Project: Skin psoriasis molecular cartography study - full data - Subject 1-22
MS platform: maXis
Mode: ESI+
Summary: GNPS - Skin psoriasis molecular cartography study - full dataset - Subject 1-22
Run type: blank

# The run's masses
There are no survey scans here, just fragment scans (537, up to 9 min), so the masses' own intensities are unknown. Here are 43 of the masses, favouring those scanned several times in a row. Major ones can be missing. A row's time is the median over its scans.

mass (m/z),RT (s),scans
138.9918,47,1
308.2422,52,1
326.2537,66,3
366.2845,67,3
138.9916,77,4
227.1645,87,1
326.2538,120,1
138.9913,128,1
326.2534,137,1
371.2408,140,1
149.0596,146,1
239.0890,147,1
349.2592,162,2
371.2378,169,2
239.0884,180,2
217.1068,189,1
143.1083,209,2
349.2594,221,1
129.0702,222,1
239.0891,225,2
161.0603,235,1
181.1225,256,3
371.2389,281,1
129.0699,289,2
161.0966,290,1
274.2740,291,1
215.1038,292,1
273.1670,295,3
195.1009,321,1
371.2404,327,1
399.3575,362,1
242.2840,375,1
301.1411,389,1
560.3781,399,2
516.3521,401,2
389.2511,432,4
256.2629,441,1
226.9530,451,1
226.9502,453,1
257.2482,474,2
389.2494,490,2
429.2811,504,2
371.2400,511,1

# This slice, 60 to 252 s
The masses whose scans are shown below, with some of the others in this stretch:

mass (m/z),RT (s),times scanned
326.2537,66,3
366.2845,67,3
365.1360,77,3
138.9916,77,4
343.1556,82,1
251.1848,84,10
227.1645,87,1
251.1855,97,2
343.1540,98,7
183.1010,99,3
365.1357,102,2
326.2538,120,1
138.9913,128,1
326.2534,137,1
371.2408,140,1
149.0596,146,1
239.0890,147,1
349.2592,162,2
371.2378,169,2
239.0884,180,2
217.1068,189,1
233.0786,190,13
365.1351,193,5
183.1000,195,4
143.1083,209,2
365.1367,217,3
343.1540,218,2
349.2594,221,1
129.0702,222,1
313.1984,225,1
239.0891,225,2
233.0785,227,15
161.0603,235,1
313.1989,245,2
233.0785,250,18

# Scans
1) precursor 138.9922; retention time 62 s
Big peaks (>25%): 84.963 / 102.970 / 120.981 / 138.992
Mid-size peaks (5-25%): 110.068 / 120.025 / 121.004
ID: Likely inorganic or metal-containing ion.

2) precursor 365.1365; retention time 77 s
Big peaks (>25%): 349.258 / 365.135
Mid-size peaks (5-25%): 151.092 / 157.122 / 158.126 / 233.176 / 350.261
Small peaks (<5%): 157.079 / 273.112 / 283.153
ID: Ion formula probably C20H22NaO5+. Another ion of the same compound would help confirm this.

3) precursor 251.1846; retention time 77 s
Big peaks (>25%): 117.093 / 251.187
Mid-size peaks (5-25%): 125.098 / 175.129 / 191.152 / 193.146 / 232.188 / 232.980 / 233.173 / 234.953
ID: Ion formula probably C12H27O5+. This scan alone may not settle the call. Some main peaks are unassigned, so the spectrum may be mixed.

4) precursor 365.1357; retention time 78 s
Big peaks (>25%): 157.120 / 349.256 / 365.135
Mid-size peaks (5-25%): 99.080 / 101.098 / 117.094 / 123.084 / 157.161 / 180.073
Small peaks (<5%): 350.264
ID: The ion is C20H22NaO5+. Another ion of the same compound would help confirm this.

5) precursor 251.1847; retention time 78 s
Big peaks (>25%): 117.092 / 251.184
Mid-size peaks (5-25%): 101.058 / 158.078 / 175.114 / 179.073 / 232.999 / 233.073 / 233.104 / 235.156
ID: Ion formula probably C12H27O5+. This scan alone may not settle the call.

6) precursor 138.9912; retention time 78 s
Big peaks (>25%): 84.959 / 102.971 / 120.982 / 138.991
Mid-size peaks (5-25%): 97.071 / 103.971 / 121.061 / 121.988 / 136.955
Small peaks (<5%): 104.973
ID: Reads as calcium adduct ion (CaCH7O5+).

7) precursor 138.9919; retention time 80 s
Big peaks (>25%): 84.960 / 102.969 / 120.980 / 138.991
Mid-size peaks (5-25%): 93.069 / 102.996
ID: Reads as calcium adduct ion (CaCH7O5+).

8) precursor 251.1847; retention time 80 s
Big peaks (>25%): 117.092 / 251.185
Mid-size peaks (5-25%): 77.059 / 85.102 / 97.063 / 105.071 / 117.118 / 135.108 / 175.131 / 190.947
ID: Ion formula probably C12H27O5+. This scan alone may not settle the call.

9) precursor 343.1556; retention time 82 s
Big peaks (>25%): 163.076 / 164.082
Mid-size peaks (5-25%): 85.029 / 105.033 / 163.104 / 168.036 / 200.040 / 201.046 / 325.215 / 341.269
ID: [M+H]+ of C20H22O5; a weak lead is Di(propylene glycol) dibenzoate, CC(COCC(C)OC(=O)c1ccccc1)OC(=O)c1ccccc1 or something close to it.
Peak assignments:
- 163.076 = C10H11O2+
- 105.033 = C7H5O+
- 85.029 = C4H5O2+
Candidates for C20H22O5 [M+H]+, with the chance of each:
- 0.34 Di(propylene glycol) dibenzoate, CC(COCC(C)OC(=O)c1ccccc1)OC(=O)c1ccccc1
- 0.66 other

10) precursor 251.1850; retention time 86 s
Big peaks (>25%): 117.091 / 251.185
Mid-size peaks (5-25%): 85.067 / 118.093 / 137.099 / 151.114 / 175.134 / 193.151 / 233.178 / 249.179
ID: C12H27O5+; most likely C12H26O5 as [M+H]+. No structure assigned.

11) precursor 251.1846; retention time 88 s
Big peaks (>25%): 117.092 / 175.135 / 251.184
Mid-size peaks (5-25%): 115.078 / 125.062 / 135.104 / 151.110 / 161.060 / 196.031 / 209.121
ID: Ion formula probably C12H27O5+. This scan alone may not settle the call.

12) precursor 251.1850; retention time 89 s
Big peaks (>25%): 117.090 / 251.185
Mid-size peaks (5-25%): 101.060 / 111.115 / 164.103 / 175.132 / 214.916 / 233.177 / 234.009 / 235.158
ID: Ion formula probably C12H27O5+.

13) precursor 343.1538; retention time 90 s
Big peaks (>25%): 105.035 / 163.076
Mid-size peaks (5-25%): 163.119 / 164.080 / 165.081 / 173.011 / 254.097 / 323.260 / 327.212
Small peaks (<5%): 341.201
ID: [M+H]+ of C20H22O5; a weak lead is Di(propylene glycol) dibenzoate, CC(COCC(C)OC(=O)c1ccccc1)OC(=O)c1ccccc1 or something close to it. This scan alone may not settle the call.
Peak assignments:
- 163.076 = C10H11O2+
Candidates for C20H22O5 [M+H]+, with the chance of each:
- 0.39 Di(propylene glycol) dibenzoate, CC(COCC(C)OC(=O)c1ccccc1)OC(=O)c1ccccc1
- 0.10 3-(3-benzoyloxypropoxy)propyl benzoate, O=C(OCCCOCCCOC(=O)c1ccccc1)c1ccccc1
- 0.08 2-(2-benzoyloxypropoxy)propyl benzoate, CC(COC(=O)c1ccccc1)OCC(C)OC(=O)c1ccccc1
- 0.43 other

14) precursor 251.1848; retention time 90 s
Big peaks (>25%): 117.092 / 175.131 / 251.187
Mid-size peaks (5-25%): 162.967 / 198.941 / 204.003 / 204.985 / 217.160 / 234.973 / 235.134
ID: C12H27O5+; most likely C12H26O5 as [M+H]+. No structure assigned. This scan alone may not settle the call.
Peak assignments:
- 251.187 = C12H27O5+ (precursor)
- 117.092 = C6H13O2+

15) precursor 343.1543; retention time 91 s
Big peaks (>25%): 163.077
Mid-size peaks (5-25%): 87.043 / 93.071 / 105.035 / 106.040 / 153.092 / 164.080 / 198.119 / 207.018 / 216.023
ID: The ion is C20H23O5+. This scan alone may not settle the call.

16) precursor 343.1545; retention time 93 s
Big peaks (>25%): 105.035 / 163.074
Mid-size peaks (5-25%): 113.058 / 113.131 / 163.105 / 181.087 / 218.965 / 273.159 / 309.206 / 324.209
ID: Likely Di(propylene glycol) dibenzoate, CC(COCC(C)OC(=O)c1ccccc1)OC(=O)c1ccccc1 or a close isomer (C20H22O5, [M+H]+). Likely class: Benzene and substituted derivatives.
Peak assignments:
- 181.087 = C10H13O3+
- 163.074 = C10H11O2+
- 113.058 = C6H9O2+
Candidates for C20H22O5 [M+H]+, with the chance of each:
- 0.43 Di(propylene glycol) dibenzoate, CC(COCC(C)OC(=O)c1ccccc1)OC(=O)c1ccccc1
- 0.11 3-(3-benzoyloxypropoxy)propyl benzoate, O=C(OCCCOCCCOC(=O)c1ccccc1)c1ccccc1
- 0.09 2-(2-benzoyloxypropoxy)propyl benzoate, CC(COC(=O)c1ccccc1)OCC(C)OC(=O)c1ccccc1
- 0.37 other

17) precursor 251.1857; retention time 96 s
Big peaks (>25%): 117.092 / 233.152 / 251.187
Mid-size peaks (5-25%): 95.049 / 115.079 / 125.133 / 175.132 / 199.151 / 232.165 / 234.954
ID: Ion formula probably C12H27O5+. This scan alone may not settle the call.

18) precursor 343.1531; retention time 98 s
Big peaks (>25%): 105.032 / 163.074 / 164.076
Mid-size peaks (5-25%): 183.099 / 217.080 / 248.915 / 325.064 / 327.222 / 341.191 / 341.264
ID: The ion is C20H23O5+. Some main peaks are unassigned, so the spectrum may be mixed.

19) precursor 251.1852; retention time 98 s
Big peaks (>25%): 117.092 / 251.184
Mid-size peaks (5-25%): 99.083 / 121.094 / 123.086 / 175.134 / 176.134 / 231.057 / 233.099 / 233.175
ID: Ion formula probably C12H27O5+.

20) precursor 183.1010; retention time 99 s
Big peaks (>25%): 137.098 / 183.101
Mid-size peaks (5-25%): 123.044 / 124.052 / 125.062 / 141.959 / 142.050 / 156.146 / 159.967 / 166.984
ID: Ion formula probably C10H15O3+.

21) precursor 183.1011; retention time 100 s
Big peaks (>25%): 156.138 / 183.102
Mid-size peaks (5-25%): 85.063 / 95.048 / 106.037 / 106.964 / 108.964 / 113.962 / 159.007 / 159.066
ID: C10H15O3+; most likely C10H14O3 as [M+H]+. No structure assigned.

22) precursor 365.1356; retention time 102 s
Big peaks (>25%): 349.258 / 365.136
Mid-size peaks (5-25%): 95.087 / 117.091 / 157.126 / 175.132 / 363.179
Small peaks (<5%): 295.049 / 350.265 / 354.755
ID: The ion is C20H22NaO5+. Another ion of the same compound would help confirm this.

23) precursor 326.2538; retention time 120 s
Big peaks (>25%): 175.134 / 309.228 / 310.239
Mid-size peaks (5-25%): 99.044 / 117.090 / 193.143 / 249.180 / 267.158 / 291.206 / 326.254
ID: Losses from the precursor: NH3 to 309.228.

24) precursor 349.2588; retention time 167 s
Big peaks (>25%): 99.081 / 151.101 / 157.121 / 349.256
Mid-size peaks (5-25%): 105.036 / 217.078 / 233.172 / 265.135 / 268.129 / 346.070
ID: Ion formula probably C18H37O6+. Some main peaks are unassigned, so the spectrum may be mixed.

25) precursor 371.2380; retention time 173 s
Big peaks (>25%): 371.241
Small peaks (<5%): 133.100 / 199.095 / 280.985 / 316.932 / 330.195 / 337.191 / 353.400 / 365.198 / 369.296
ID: Unassigned.

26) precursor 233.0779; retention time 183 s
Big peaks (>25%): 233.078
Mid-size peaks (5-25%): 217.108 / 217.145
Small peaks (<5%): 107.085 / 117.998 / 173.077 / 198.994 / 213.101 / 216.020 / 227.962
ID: Ion formula probably C11H14NaO4+. This scan alone may not settle the call.

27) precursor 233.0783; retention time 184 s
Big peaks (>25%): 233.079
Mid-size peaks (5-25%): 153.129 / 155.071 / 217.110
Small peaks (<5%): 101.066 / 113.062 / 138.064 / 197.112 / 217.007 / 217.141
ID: Ion formula probably C11H14NaO4+. This scan alone may not settle the call.

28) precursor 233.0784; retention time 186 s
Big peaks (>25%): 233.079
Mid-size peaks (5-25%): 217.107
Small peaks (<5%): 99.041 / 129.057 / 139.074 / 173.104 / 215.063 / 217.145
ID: Ion formula probably C11H14NaO4+. This scan alone may not settle the call.

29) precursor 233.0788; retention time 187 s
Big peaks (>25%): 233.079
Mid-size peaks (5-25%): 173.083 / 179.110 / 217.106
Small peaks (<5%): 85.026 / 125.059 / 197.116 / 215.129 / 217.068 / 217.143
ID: Ion formula probably C11H14NaO4+.

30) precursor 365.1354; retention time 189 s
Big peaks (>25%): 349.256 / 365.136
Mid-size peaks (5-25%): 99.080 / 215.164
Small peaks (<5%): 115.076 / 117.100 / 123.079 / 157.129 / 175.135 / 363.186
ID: The ion is C20H22NaO5+. Another ion of the same compound would help confirm this.

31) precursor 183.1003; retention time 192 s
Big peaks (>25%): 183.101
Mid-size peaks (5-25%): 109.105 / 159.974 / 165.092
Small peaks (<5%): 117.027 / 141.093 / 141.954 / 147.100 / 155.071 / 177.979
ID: Ion formula probably C10H15O3+.

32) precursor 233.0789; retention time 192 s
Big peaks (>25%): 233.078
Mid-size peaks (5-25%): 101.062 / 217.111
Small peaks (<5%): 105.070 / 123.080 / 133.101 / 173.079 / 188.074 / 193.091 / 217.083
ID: Ion formula probably C11H14NaO4+. Another ion of the same compound would help confirm this.

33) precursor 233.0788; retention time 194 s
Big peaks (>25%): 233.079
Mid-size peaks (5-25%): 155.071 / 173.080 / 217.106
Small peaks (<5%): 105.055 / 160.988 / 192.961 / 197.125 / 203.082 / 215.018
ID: Ion formula probably C11H14NaO4+. This scan alone may not settle the call.

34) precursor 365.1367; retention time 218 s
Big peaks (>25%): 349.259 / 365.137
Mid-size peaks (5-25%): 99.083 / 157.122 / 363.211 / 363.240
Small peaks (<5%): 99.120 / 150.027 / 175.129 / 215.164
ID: Ion formula probably C20H22NaO5+. Another ion of the same compound would help confirm this.

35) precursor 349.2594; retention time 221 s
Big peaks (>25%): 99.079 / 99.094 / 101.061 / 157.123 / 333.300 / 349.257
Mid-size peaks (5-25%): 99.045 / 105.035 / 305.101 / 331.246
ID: Fragments with one fitting formula: 157.123 C9H17O2+, 99.045 C5H7O2+.

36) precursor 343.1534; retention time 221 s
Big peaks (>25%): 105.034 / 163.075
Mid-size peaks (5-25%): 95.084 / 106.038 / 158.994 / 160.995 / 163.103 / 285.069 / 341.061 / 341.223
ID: Likely Di(propylene glycol) dibenzoate, CC(COCC(C)OC(=O)c1ccccc1)OC(=O)c1ccccc1 or a close isomer (C20H22O5, [M+H]+). Likely class: Benzene and substituted derivatives.
Peak assignments:
- 163.075 = C10H11O2+
- 105.034 = C7H5O+
Candidates for C20H22O5 [M+H]+, with the chance of each:
- 0.43 Di(propylene glycol) dibenzoate, CC(COCC(C)OC(=O)c1ccccc1)OC(=O)c1ccccc1
- 0.08 2-(2-benzoyloxypropoxy)propyl benzoate, CC(COC(=O)c1ccccc1)OCC(C)OC(=O)c1ccccc1
- 0.07 3-(3-benzoyloxypropoxy)propyl benzoate, O=C(OCCCOCCCOC(=O)c1ccccc1)c1ccccc1
- 0.42 other

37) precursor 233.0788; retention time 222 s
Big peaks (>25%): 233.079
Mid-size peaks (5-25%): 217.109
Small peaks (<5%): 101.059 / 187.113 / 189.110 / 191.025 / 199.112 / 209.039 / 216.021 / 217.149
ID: Ion formula probably C13H13O4+. The call may need more than this one scan.

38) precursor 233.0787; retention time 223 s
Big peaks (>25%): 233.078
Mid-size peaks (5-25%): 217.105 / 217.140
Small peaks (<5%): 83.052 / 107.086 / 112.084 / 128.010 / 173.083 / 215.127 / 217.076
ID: Fragments with one fitting formula: 107.086 C8H11+.

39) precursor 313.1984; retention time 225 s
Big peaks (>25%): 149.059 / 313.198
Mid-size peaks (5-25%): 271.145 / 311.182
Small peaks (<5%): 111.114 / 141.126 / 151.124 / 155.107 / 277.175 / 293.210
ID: Not annotated.

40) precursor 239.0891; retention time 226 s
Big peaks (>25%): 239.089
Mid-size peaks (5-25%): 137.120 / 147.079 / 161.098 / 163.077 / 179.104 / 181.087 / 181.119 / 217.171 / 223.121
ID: Ion formula probably C10H16NaO5+. Another ion of the same compound would help confirm this.

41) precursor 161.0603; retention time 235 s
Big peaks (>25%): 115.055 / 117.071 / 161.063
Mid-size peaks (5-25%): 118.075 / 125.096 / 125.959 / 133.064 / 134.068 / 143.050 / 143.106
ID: C10H9O2+; most likely C10H8O2 as [M+H]+. No structure assigned.
Peak assignments:
- 143.050 = C10H7O+ loss of H2O
- 133.064 = C9H9O+ loss of CO
- 117.071 = C9H9+ loss of CO2
- 115.055 = C9H7+ loss of CH2O2

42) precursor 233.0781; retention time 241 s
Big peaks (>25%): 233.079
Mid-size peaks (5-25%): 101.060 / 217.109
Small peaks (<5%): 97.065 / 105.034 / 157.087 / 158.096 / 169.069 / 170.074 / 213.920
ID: Fragments with one fitting formula: 97.065 C6H9O+.

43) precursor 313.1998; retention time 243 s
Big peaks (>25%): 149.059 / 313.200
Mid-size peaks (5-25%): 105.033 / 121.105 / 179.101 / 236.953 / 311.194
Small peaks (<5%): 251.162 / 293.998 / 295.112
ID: Ion formula probably C17H29O5+. Another ion of the same compound would help confirm this.
Peak assignments:
- 313.200 = C17H29O5+ (precursor)
- 149.059 = C9H9O2+
- 105.033 = C7H5O+

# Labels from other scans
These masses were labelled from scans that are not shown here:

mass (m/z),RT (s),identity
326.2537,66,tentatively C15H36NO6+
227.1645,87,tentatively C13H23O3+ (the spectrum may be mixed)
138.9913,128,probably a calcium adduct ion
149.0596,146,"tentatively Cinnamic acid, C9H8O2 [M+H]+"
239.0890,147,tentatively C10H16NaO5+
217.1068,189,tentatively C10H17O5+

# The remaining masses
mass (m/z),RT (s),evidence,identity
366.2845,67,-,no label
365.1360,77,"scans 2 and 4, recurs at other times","tentatively C20H22NaO5+ (perhaps background, or a peak's tail)"
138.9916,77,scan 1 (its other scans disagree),probably an inorganic or metal-containing ion
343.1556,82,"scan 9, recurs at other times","tentatively Di(propylene glycol) dibenzoate or an isomer, C20H22O5 [M+H]+, usually a lab contaminant (perhaps background, or a peak's tail)"
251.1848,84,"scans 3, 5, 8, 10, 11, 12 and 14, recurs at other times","probably C12H26O5 [M+H]+ (perhaps background, or a peak's tail)"
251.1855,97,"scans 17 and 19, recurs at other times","tentatively C12H27O5+ (perhaps background, or a peak's tail)"
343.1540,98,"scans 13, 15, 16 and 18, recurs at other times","likely Di(propylene glycol) dibenzoate or an isomer, C20H22O5 [M+H]+, usually a lab contaminant (perhaps background, or a peak's tail)"
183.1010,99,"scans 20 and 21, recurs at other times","probably C10H14O3 [M+H]+ (perhaps background, or a peak's tail)"
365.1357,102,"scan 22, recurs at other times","probably C20H22NaO5+ (perhaps background, or a peak's tail)"
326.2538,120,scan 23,no label
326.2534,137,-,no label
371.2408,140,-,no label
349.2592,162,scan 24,tentatively C18H37O6+ (the spectrum may be mixed)
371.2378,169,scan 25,no label
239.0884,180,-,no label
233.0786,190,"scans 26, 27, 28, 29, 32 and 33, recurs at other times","tentatively C11H14NaO4+ (perhaps background, or a peak's tail)"
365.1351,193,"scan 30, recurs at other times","probably C20H22NaO5+ (perhaps background, or a peak's tail)"
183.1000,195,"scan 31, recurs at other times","tentatively C10H15O3+ (perhaps background, or a peak's tail)"
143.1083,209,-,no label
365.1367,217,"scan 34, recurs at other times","tentatively C20H22NaO5+ (perhaps background, or a peak's tail)"
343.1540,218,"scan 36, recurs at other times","likely Di(propylene glycol) dibenzoate or an isomer, C20H22O5 [M+H]+, usually a lab contaminant (perhaps background, or a peak's tail)"
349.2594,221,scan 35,no label
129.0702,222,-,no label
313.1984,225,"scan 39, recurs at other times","no label (perhaps background, or a peak's tail)"
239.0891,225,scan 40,tentatively C10H16NaO5+
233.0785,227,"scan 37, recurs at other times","tentatively C13H13O4+ (perhaps background, or a peak's tail)"
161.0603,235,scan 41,probably C10H8O2 [M+H]+
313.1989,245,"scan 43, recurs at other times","tentatively C17H29O5+ (perhaps background, or a peak's tail)"
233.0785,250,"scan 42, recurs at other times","no label (perhaps background, or a peak's tail)"